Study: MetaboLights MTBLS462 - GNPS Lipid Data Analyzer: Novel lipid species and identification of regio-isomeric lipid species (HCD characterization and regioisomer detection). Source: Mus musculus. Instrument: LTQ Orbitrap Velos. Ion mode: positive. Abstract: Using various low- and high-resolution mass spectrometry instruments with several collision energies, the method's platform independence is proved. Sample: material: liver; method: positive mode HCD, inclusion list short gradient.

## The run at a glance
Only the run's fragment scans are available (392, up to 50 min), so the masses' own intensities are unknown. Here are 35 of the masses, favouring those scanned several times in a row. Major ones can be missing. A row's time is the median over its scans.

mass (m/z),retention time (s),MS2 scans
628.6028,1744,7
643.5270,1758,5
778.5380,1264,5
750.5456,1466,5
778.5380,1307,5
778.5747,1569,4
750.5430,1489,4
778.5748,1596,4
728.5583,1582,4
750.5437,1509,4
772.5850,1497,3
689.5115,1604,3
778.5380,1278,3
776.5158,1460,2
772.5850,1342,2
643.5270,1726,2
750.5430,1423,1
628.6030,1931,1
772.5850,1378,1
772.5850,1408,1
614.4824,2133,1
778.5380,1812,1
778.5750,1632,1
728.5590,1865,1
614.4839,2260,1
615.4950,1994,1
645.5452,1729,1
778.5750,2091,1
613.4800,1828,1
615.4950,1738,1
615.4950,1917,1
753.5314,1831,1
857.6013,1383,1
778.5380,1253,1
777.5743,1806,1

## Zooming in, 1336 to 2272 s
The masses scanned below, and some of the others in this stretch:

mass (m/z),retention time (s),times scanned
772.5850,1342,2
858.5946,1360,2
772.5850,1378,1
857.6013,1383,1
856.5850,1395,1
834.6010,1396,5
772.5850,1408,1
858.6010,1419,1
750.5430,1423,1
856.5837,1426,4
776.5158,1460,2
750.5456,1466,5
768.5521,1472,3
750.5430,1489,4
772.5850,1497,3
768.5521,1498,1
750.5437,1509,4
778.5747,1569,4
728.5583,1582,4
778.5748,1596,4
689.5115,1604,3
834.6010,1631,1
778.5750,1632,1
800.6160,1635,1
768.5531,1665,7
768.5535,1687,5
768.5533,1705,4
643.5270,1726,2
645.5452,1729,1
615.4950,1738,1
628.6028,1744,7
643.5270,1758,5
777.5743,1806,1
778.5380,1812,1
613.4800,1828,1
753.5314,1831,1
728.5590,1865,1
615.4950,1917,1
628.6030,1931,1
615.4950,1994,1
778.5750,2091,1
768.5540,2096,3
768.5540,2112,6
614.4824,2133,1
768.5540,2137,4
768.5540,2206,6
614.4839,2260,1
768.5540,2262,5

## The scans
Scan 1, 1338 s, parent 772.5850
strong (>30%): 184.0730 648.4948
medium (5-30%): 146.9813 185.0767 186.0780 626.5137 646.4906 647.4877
Best ion formula, uncertain: C43H83NO8P+.

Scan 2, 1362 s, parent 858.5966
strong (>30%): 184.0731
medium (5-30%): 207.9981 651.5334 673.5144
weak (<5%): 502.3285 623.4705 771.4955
[M+H]+ of PC 42:8, C50H84NO8P. (p = 0.95)

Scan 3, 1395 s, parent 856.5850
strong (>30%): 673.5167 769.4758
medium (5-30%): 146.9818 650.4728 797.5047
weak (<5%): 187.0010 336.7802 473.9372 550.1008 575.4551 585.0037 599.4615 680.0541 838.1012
[M+Na]+ of PC 40:6, C48H84NO8P. This ion alone may not settle the call. (p = 0.90)

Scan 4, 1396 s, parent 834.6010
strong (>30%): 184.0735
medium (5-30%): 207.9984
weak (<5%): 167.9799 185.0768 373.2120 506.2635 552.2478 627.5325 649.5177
C48H85NO8P+; most likely C48H84NO8P as [M+H]+. No structure assigned. (p = 0.95) Class: Glycerophospholipids.

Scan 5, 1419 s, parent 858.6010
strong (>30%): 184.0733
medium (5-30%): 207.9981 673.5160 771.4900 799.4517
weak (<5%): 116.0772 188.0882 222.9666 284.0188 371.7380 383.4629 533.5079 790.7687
[M+H]+ of PC 42:8, C50H84NO8P. (p = 0.94)

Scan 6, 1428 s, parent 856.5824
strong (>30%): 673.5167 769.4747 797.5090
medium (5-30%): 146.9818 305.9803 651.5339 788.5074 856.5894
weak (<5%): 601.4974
[M+Na]+ of PC 40:6, C48H84NO8P. (p = 0.95)

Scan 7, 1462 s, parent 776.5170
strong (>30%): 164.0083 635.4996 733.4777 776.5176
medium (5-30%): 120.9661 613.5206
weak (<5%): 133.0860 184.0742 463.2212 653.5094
C42H76NNaO8P+; most likely C42H76NO8P as [M+Na]+. No structure assigned. (p = 0.96) Class: Glycerophospholipids.

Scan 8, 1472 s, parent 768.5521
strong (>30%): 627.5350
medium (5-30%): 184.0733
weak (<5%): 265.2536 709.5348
The ion is C43H79NO8P+. (p = 0.97) Class: Glycerophospholipids.

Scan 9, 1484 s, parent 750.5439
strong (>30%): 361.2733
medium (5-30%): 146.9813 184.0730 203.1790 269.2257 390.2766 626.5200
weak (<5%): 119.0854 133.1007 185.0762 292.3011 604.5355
C43H77NO7P+; most likely C43H76NO7P as [M+H]+. No structure assigned. (p = 0.97) Class: Glycerophospholipids.

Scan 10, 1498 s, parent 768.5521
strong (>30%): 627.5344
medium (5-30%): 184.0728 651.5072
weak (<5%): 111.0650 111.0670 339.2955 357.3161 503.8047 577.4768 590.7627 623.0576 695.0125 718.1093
The ion is C43H79NO8P+. (p = 1.00) Class: Glycerophospholipids.

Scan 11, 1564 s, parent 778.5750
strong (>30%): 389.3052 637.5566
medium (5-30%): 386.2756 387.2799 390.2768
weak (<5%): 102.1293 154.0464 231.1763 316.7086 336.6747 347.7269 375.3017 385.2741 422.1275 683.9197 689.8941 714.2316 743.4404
C45H81NO7P+; most likely C45H80NO7P as [M+H]+. No structure assigned. (p = 0.96) Class: Glycerophospholipids.

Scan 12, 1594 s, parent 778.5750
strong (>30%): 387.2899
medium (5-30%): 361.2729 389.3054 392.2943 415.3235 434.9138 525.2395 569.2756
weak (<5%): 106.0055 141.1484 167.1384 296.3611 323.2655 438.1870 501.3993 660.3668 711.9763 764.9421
The ion is C45H81NO7P+. (p = 1.00) Class: Glycerophospholipids.

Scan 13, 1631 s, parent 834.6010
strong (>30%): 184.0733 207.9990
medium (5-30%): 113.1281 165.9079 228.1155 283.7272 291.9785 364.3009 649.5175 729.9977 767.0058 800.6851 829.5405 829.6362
C48H85NO8P+; most likely C48H84NO8P as [M+H]+. No structure assigned. (p = 0.93) Class: Glycerophospholipids.

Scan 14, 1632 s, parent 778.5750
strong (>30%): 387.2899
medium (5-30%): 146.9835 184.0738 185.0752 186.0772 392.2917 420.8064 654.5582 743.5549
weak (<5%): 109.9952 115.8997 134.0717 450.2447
The ion is C45H81NO7P+. (p = 0.97) Class: Glycerophospholipids.

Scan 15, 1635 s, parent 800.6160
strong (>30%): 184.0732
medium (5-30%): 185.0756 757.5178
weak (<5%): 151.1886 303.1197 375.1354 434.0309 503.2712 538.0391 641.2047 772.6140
C45H87NO8P+; most likely C45H86NO8P as [M+H]+. No structure assigned. (p = 0.93) Class: Glycerophospholipids.

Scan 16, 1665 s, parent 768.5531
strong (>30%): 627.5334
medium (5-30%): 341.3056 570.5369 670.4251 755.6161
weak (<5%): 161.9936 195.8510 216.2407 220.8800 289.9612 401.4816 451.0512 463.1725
The ion is C43H79NO8P+. (p = 1.00) Class: Glycerophospholipids.

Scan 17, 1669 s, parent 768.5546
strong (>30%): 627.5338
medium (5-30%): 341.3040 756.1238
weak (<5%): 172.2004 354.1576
The ion is C43H79NO8P+. (p = 0.92) Class: Glycerophospholipids.

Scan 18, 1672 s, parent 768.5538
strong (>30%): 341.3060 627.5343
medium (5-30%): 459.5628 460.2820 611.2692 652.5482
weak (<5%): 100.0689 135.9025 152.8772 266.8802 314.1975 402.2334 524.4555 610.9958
The ion is C43H79NO8P+. (p = 1.00) Class: Glycerophospholipids.

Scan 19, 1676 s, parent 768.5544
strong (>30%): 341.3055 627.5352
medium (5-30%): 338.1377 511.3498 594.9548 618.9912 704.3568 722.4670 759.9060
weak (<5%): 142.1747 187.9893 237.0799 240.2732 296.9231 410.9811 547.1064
The ion is C43H79NO8P+. (p = 1.00) Class: Glycerophospholipids.

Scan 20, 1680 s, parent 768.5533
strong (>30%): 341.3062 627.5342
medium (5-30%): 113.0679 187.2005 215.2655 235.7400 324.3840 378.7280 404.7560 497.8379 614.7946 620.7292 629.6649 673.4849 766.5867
The ion is C43H79NO8P+. (p = 1.00) Class: Glycerophospholipids.

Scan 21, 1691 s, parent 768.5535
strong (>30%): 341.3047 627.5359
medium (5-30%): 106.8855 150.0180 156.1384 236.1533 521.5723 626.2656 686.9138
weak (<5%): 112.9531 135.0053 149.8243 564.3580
The ion is C43H79NO8P+. (p = 1.00) Class: Glycerophospholipids.

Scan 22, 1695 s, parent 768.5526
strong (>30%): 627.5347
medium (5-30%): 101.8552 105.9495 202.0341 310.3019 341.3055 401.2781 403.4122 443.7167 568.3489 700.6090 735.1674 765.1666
The ion is C43H79NO8P+. (p = 1.00) Class: Glycerophospholipids.

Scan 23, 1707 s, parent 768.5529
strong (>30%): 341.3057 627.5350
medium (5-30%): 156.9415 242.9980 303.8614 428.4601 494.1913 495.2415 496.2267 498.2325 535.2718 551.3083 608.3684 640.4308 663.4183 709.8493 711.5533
The ion is C43H79NO8P+. (p = 1.00) Class: Glycerophospholipids.

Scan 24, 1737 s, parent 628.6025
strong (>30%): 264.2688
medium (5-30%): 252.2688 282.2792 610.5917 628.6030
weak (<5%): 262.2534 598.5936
C42H78NO2+; most likely C42H79NO3 as [M+H-H2O]+. No structure assigned. (p = 0.97)

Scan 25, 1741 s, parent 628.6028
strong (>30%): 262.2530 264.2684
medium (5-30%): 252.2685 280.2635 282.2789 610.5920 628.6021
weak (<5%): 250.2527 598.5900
C42H78NO2+; most likely C42H79NO3 as [M+H-H2O]+. No structure assigned. (p = 0.99) Class: Sphingolipids.

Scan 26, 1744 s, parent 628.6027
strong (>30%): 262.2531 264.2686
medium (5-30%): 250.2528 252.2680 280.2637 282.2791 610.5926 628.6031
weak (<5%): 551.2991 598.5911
C42H78NO2+; most likely C42H79NO3 as [M+H-H2O]+. No structure assigned. (p = 0.99) Class: Sphingolipids.

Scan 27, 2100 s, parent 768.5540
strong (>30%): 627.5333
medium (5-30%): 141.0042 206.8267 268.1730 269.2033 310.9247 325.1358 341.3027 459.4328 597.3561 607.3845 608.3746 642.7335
The ion is C43H79NO8P+. (p = 1.00) Class: Glycerophospholipids.

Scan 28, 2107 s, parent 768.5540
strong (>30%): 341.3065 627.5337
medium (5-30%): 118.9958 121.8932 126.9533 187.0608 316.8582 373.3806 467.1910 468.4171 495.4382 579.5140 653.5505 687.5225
C43H79NO8P+; most likely C43H78NO8P as [M+H]+. No structure assigned. (p = 1.00) Class: Glycerophospholipids.

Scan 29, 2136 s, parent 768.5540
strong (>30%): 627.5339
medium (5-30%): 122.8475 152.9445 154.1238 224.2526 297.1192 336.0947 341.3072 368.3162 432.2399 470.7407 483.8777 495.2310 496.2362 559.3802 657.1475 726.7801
C43H79NO8P+; most likely C43H78NO8P as [M+H]+. No structure assigned. (p = 1.00) Class: Glycerophospholipids.

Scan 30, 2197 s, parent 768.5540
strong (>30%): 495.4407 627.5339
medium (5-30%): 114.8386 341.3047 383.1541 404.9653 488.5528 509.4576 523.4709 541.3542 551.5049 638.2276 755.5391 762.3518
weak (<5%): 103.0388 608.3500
The ion is C43H79NO8P+. (p = 0.98) Class: Glycerophospholipids.

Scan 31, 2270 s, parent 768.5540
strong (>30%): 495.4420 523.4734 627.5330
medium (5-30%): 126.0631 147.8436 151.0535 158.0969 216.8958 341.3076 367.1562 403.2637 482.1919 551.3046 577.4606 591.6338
C43H79NO8P+; most likely C43H78NO8P as [M+H]+. No structure assigned. (p = 0.92)

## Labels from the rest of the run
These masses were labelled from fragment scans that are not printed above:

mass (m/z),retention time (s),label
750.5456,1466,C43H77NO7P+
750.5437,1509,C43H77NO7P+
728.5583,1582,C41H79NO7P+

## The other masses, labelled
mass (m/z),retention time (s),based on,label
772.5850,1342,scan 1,tentatively C43H83NO8P+
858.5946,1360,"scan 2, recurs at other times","PC 42:8, C50H84NO8P [M+H]+ (perhaps background, or a peak's tail)"
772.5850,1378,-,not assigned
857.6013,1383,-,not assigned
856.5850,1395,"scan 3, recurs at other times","likely PC 40:6, C48H84NO8P [M+Na]+ (perhaps background, or a peak's tail)"
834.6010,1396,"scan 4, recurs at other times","probably C48H84NO8P [M+H]+ (perhaps background, or a peak's tail)"
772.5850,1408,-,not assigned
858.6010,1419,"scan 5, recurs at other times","PC 42:8, C50H84NO8P [M+H]+ (perhaps background, or a peak's tail)"
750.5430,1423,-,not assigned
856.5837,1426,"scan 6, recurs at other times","PC 40:6, C48H84NO8P [M+Na]+ (perhaps background, or a peak's tail)"
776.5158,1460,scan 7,probably C42H76NO8P [M+Na]+
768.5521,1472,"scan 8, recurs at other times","C43H79NO8P+ (perhaps background, or a peak's tail)"
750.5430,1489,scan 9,probably C43H76NO7P [M+H]+
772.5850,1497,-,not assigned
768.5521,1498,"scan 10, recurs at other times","C43H79NO8P+ (perhaps background, or a peak's tail)"
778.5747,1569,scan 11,probably C45H80NO7P [M+H]+
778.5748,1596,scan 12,C45H81NO7P+
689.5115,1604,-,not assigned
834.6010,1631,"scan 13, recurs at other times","probably C48H84NO8P [M+H]+ (perhaps background, or a peak's tail)"
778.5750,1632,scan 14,C45H81NO7P+
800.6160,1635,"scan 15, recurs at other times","probably C45H86NO8P [M+H]+ (perhaps background, or a peak's tail)"
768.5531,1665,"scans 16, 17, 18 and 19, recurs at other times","C43H79NO8P+ (perhaps background, or a peak's tail)"
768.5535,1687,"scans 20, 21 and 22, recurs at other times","C43H79NO8P+ (perhaps background, or a peak's tail)"
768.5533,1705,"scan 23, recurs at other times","C43H79NO8P+ (perhaps background, or a peak's tail)"
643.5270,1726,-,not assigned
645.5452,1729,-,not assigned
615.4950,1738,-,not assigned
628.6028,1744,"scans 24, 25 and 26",probably C42H79NO3 [M+H-H2O]+
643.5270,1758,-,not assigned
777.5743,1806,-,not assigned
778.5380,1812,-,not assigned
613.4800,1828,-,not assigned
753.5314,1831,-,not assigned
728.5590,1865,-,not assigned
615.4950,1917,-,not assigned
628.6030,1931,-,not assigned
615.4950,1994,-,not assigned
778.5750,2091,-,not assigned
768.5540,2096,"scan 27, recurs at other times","C43H79NO8P+ (perhaps background, or a peak's tail)"
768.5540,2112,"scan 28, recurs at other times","probably C43H78NO8P [M+H]+ (perhaps background, or a peak's tail)"
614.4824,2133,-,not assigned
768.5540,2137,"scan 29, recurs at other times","probably C43H78NO8P [M+H]+ (perhaps background, or a peak's tail)"
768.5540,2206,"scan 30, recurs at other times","C43H79NO8P+ (perhaps background, or a peak's tail)"
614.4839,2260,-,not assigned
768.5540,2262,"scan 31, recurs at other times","probably C43H78NO8P [M+H]+ (perhaps background, or a peak's tail)"